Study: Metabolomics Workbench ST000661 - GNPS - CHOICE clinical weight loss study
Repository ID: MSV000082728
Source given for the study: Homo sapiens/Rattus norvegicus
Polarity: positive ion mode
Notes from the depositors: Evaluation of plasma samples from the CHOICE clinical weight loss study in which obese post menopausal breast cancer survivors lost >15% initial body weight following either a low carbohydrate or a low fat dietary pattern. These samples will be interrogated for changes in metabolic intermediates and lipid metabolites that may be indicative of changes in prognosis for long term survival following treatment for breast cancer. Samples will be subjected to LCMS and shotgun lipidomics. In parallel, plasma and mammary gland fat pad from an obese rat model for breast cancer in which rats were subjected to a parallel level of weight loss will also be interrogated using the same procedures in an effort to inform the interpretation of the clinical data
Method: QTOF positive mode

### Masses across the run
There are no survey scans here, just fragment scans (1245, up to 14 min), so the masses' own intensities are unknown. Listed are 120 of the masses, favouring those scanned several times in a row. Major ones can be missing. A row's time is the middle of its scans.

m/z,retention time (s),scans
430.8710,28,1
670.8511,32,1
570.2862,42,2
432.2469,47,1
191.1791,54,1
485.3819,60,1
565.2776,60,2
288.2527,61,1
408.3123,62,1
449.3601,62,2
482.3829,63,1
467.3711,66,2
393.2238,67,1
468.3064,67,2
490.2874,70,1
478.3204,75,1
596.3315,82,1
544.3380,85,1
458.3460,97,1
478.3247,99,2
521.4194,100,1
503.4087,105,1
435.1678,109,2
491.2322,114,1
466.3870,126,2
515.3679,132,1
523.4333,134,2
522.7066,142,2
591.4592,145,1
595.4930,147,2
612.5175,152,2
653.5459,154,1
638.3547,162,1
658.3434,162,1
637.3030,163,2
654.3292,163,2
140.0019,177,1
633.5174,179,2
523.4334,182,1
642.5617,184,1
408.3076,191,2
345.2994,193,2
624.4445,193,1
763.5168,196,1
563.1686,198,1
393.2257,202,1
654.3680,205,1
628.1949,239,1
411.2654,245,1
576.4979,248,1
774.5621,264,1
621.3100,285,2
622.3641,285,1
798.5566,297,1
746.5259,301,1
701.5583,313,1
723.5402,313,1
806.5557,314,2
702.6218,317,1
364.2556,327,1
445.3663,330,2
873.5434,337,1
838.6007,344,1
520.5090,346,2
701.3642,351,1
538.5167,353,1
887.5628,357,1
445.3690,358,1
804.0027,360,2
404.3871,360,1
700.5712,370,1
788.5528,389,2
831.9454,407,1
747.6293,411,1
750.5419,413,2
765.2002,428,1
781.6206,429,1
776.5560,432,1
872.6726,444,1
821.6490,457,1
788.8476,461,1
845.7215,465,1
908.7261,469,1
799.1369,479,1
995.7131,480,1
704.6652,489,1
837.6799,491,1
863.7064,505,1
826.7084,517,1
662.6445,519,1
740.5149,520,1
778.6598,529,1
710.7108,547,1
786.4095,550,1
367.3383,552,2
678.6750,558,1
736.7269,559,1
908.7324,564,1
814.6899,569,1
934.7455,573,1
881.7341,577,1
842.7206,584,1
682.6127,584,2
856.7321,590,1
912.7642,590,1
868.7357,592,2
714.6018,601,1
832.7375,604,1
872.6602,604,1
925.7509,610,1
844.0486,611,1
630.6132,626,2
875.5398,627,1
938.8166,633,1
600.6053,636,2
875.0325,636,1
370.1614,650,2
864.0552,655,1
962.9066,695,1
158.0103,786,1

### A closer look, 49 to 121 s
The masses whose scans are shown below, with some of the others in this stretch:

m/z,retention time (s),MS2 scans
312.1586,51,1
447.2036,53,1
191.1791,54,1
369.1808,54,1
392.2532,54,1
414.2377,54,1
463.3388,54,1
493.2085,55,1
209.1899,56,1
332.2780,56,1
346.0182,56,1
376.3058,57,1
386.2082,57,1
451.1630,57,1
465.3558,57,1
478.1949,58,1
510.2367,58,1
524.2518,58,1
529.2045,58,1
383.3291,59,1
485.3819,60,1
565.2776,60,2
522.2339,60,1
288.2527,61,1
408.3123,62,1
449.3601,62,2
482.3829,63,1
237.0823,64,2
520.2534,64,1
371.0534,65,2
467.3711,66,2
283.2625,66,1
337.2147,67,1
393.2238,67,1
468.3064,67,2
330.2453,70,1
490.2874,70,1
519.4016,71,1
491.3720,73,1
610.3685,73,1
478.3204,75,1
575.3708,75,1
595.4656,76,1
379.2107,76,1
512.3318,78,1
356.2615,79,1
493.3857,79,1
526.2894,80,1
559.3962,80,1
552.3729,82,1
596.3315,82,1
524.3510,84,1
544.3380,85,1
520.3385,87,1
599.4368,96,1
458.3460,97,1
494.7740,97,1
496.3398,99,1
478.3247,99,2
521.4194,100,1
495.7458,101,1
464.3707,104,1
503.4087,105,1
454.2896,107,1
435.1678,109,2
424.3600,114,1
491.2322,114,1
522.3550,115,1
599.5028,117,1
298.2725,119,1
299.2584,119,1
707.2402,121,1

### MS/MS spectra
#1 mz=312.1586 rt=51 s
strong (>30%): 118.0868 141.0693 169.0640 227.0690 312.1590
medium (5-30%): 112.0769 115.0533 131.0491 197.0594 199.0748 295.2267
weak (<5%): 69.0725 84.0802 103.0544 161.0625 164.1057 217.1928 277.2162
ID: Best ion formula, uncertain: C19H22NO3+. The call may need more than this one scan. (p = 0.56).
Structure candidates for C19H21NO3 [M+H]+, most likely first: Piperettine, O=C(C=CC=CC=Cc1ccc2c(c1)OCO2)N1CCCCC1: 0.33; not listed: 0.67
Peak formulas, by exact mass: 312.1590 precursor; 199.0748 C13H11O2+ loss of C6H11NO; 197.0594 C13H9O2+ loss of C6H13NO; 141.0693 C11H9+ loss of C8H13NO3; 131.0491 C9H7O+ loss of C10H15NO2; 118.0868 C5H12NO2+ loss of C14H10O; 112.0769 C6H10NO+

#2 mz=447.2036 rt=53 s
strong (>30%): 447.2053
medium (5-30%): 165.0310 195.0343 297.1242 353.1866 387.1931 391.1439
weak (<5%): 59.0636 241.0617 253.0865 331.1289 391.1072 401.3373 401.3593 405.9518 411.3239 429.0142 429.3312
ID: Mass differences fit C4H8 to 391.1439. No formula scored well. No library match.

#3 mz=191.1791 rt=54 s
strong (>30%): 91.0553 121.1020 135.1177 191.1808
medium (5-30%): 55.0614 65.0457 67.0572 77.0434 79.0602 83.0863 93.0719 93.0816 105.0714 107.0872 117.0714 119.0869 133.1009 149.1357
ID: Ion formula C14H23+; adduct and structure open. This scan alone may not settle the call. (p = 0.98).
Peak formulas, by exact mass: 191.1808 precursor; 135.1177 C10H15+ loss of C4H8; 133.1009 C10H13+ loss of C4H10; 121.1020 C9H13+ loss of C5H10; 91.0553 C7H7+ loss of C7H16; 83.0863 C6H11+ loss of C8H12

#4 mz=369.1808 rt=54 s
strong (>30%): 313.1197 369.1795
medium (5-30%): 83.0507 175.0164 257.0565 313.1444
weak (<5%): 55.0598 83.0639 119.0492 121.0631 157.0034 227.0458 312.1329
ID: Best ion formula, uncertain: C21H25N2O4+. (p = 0.73).
Peak formulas, by exact mass: 369.1795 precursor; 313.1444 C19H21O4+ loss of C2H4N2; 313.1197 C17H17N2O4+ loss of C4H8; 257.0565 C13H9N2O4+ loss of C8H16

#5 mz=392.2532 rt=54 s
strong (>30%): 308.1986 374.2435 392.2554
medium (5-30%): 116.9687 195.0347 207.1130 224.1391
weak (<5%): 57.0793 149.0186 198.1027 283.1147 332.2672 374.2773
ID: Likely formula C21H33N3O4 ([M+H]+, ion C21H34N3O4+). (p = 0.89). Likely class: Benzene and substituted derivatives. This scan alone may not settle the call.
Peak formulas, by exact mass: 392.2554 precursor; 374.2435 C21H32N3O3+ loss of H2O; 308.1986 C16H26N3O3+ loss of C5H8O; 224.1391 C11H18N3O2+ loss of C10H16O2; 207.1130 C11H15N2O2+ loss of C10H19NO2

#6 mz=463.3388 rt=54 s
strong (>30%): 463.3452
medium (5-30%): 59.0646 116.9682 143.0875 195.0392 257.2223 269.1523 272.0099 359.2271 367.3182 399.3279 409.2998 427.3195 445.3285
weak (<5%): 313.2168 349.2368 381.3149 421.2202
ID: Best ion formula, uncertain: C28H47O5+. This scan alone may not settle the call.

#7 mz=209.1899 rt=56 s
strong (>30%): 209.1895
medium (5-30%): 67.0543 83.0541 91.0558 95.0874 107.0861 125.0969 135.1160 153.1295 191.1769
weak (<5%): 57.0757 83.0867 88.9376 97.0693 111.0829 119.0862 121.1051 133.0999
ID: Ion formula C14H25O+; adduct and structure open. This scan alone may not settle the call.

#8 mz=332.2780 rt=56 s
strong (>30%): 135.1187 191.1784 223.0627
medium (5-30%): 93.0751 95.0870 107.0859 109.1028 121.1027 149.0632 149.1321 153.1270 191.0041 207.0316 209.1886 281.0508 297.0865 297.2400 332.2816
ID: By mass alone: 107.0859 C8H11+. No formula scored well. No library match.

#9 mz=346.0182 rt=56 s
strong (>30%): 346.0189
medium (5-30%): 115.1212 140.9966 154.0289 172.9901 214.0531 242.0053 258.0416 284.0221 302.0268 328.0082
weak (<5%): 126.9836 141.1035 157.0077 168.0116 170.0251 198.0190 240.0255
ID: Likely metal adduct ion. (p = 0.65)

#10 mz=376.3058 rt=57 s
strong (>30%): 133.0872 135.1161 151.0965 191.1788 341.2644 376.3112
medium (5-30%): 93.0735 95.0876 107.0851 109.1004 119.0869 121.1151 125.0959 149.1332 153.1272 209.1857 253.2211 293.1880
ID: Candidate ion formulas, none certain: C20H42NO5+ 0.50. Under C20H42NO5+: peaks explained: 191.1788 C14H23+, 153.1272 C10H17O+, 151.0965 C6H15O4+, 149.1332 C11H17+, 135.1161 C10H15+, 125.0959 C8H13O+, 109.1004 C8H13+, 107.0851 C8H11+. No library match.

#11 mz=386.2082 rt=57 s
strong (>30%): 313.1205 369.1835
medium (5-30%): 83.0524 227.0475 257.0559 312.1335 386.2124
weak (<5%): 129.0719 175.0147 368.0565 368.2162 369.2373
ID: Best ion formula, uncertain: C19H33NO5P+. (p = 0.57).
Peak formulas, by exact mass: 386.2124 precursor; 369.1835 C19H30O5P+ loss of NH3; 313.1205 C15H22O5P+ loss of C4H11N; 227.0475 C10H12O4P+ loss of C9H21NO; 175.0147 C6H8O4P+

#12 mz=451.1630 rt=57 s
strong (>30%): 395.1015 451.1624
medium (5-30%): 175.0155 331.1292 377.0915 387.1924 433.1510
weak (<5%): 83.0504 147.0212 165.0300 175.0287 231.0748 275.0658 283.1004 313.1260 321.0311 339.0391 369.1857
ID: Mass differences fit C4H8 to 395.1015. Candidate ion formulas, none certain: C21H28N2O7P+ 0.48. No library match.

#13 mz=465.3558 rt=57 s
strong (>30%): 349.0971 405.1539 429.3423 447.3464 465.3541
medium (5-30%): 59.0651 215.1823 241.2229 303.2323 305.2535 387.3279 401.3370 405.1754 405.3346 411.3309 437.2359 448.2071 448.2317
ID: Mass differences fit H2O to 447.3464, C2H4O2 to 405.3346. No formula scored well. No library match.

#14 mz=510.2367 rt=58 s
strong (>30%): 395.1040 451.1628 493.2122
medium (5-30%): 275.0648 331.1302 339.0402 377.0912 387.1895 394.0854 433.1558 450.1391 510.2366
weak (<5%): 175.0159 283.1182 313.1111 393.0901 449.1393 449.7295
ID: Best ion formula, uncertain: C22H42NO8P2+. This scan alone may not settle the call. (p = 0.63).
Peak formulas, by exact mass: 510.2366 precursor; 493.2122 C22H39O8P2+ loss of NH3; 451.1628 C19H33O8P2+ loss of C3H9N; 433.1558 C19H31O7P2+; 395.1040 C15H25O8P2+ loss of C7H17N; 339.0402 C11H17O8P2+ loss of C11H25N

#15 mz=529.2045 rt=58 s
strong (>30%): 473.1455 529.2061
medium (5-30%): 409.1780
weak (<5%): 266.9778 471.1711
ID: Mass differences fit C4H8 to 473.1455. Candidate ion formulas, none certain: C27H30N4NaO6+ 0.09. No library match.

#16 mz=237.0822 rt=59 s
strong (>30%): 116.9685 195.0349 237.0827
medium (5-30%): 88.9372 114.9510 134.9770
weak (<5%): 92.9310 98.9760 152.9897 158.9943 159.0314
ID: Likely inorganic or metal-containing ion. (p = 0.93)

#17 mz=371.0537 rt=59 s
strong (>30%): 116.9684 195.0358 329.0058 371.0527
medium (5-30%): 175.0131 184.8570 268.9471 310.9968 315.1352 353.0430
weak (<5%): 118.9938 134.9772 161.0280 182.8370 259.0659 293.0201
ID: Likely metal adduct ion. (p = 0.78)

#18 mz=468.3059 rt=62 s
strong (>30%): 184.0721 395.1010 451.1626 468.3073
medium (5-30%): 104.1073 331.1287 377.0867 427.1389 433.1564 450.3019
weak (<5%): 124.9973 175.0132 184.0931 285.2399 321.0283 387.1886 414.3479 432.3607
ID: [M+H]+ of LPC 14:0, C22H46NO7P (rule-based lipid annotation).
Peak formulas, by exact mass: 468.3073 precursor; 104.1073 C5H14NO+

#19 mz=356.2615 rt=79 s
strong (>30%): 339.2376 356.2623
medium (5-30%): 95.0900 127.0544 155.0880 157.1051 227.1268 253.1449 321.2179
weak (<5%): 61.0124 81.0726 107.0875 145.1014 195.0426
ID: Mass differences fit NH3 to 339.2376. By mass alone: 145.1014 C11H13+, 127.0544 C10H7+. No formula scored well. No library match.

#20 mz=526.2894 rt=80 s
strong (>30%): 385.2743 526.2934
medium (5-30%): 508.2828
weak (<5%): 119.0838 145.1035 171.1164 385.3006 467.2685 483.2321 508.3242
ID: LPE 22:6, C27H44NO7P, [M+H]+; lysophosphatidylethanolamine by its class-specific fragments.
Peak formulas, by exact mass: 526.2934 precursor; 508.2828 C27H43NO6P+ loss of H2O; 385.2743 C25H37O3+ loss of C2H8NO4P

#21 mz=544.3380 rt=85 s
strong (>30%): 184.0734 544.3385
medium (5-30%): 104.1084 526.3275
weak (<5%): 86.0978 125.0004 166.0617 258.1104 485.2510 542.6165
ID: Fragments are those of a lysophosphatidylcholine. Mass fits LPC 20:4, C28H50NO7P, as [M+H]+.
Peak formulas, by exact mass: 544.3385 precursor; 526.3275 C28H49NO6P+ loss of H2O; 184.0734 C5H15NO4P+; 125.0004 C2H6O4P+

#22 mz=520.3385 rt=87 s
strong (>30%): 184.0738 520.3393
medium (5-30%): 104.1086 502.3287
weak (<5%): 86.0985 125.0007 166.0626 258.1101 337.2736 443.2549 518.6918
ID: LPC 18:2, C26H50NO7P, [M+H]+; lysophosphatidylcholine by its class-specific fragments.
Peak formulas, by exact mass: 520.3393 precursor; 502.3287 C26H49NO6P+ loss of H2O; 337.2736 C21H37O3+ loss of C5H14NO4P; 258.1101 C8H21NO6P+; 184.0738 C5H15NO4P+; 125.0007 C2H6O4P+

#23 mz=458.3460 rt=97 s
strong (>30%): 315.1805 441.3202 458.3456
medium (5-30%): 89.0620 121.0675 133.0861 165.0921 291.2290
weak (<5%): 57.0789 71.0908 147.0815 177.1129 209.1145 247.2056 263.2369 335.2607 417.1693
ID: Likely formula C25H44O6 ([M+NH4]+, ion C25H48NO6+). (p = 0.99). Likely class: Benzene and substituted derivatives.
Structure candidates for C25H44O6 [M+NH4]+, most likely first: CCCCCCC(C)(C)c1ccc(OCCOCCOCCOCCOCCO)cc1: 0.50; CCCCCCCCCc1ccc(OCCOCCOCCOCCOCCO)cc1: 0.06; CCC(C)CCC(CC)c1ccc(OCCOCCOCCOCCOCCO)cc1: 0.04; CCCCCC(C)(CC)c1ccc(OCCOCCOCCOCCOCCO)cc1: 0.04; not listed: 0.36
Peak formulas, by exact mass: 458.3456 precursor; 441.3202 C25H45O6+ loss of NH3; 315.1805 C16H27O6+ loss of C9H21N; 247.2056 C17H27O+; 165.0921 C10H13O2+

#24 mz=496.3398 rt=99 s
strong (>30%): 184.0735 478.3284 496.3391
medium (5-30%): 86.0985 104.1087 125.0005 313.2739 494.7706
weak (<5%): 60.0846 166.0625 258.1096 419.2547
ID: LPC 16:0, C24H50NO7P, [M+H]+ (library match).
Peak formulas, by exact mass: 496.3391 precursor; 478.3284 C24H49NO6P+ loss of H2O; 419.2547 C21H40O6P+; 313.2739 C19H37O3+ loss of C5H14NO4P; 258.1096 C8H21NO6P+; 184.0735 C5H15NO4P+; 166.0625 C5H13NO3P+; 125.0005 C2H6O4P+

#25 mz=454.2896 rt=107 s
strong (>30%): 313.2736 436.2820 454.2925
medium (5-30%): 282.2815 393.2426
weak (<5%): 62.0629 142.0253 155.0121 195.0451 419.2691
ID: Level 3: LPE 16:0 | C21H44NO7P | [M+H]+.
Peak formulas, by exact mass: 454.2925 precursor; 436.2820 C21H43NO6P+ loss of H2O; 393.2426 C19H38O6P+ loss of C2H7NO; 313.2736 C19H37O3+ loss of C2H8NO4P; 282.2815 C18H36NO+ loss of C3H9O6P

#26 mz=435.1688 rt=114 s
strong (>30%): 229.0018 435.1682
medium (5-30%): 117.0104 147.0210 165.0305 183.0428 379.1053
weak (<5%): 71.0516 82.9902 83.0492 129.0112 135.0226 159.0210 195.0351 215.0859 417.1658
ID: Likely formula C19H32O7P2 ([M+H]+, ion C19H33O7P2+). (p = 0.95).
Structure candidates for C19H32O7P2 [M+H]+, most likely first: CC(C)(C)c1ccc(OP2OCC(CO)(COP(O)O)CO2)c(C(C)(C)C)c1 (in silico): 0.20; not listed: 0.80
Peak formulas, by exact mass: 435.1682 precursor; 229.0018 C5H11O6P2+; 165.0305 C5H10O4P+; 159.0210 C6H8O3P+; 147.0210 C5H8O3P+; 82.9902 H4O3P+

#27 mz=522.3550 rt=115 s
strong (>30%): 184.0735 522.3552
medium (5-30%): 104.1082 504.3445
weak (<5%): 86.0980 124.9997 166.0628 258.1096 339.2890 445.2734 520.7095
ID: [M+H]+ of LPC 18:1, C26H52NO7P (rule-based lipid annotation).
Peak formulas, by exact mass: 522.3552 precursor; 504.3445 C26H51NO6P+ loss of H2O; 339.2890 C21H39O3+ loss of C5H14NO4P; 184.0735 C5H15NO4P+; 124.9997 C2H6O4P+; 104.1082 C5H14NO+

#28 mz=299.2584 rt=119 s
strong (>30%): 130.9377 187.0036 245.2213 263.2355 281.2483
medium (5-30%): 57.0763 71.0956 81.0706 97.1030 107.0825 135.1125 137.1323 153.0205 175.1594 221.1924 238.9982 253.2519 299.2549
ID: Mass differences fit H2O to 281.2483. By mass alone: 137.1323 C10H17+, 81.0706 C6H9+. No formula scored well. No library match.

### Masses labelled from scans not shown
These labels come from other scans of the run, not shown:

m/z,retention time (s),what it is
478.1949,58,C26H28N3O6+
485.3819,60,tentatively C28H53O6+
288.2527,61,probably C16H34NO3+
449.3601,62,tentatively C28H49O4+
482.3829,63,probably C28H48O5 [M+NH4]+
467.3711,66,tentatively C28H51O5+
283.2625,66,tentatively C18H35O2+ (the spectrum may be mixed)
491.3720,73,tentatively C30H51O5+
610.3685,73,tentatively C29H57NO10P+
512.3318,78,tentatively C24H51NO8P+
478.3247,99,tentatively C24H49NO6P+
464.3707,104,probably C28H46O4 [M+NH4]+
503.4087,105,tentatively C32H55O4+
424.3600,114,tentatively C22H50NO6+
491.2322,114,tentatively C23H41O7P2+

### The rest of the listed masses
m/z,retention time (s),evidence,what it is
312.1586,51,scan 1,tentatively C19H22NO3+
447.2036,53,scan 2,unassigned
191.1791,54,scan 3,probably C14H23+
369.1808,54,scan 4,tentatively C21H25N2O4+
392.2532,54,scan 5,probably C21H33N3O4 [M+H]+
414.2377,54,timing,probably [M+Na]+ of the molecule that gives 392.2532 (C21H33N3O4)
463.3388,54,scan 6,tentatively C28H47O5+
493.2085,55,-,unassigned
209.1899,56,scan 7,probably C14H25O+
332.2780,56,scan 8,unassigned
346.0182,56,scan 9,probably a metal adduct ion
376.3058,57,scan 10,unassigned
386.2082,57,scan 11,tentatively C19H33NO5P+
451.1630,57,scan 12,unassigned
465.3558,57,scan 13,unassigned
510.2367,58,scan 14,tentatively C22H42NO8P2+
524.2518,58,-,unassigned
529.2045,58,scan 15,unassigned
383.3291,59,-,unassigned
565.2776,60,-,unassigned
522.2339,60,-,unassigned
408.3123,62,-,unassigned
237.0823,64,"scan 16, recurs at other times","probably an inorganic or metal-containing ion (perhaps background, or a peak's tail)"
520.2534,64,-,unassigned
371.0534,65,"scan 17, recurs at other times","probably a metal adduct ion (perhaps background, or a peak's tail)"
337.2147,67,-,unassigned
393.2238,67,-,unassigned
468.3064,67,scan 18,"LPC 14:0, C22H46NO7P [M+H]+"
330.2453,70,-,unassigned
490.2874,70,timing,probably [M+Na]+ of the molecule that gives 468.3064 (LPC 14:0)
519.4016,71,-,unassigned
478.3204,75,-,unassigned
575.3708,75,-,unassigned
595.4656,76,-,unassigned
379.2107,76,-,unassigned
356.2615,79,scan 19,unassigned
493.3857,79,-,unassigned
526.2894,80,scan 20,"LPE 22:6, C27H44NO7P [M+H]+"
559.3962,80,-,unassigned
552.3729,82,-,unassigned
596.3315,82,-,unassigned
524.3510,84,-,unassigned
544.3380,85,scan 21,"LPC 20:4, C28H50NO7P [M+H]+"
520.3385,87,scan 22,"LPC 18:2, C26H50NO7P [M+H]+"
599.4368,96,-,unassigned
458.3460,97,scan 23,probably C25H44O6 [M+NH4]+
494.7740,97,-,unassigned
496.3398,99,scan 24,"putatively LPC 16:0, C24H50NO7P [M+H]+"
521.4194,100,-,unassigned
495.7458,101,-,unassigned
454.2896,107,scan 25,"LPE 16:0, C21H44NO7P [M+H]+"
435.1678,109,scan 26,probably C19H32O7P2 [M+H]+
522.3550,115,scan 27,"LPC 18:1, C26H52NO7P [M+H]+"
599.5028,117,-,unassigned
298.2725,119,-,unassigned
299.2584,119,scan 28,unassigned
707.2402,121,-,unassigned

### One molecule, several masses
- At 54 s, 2 masses probably come from one molecule, C21H33N3O4: 392.2532 [M+H]+ and 414.2377 [M+Na]+.
- At 67 s, 2 masses probably come from one molecule, LPC 14:0 (C22H46NO7P): 468.3064 [M+H]+ and 490.2874 [M+Na]+.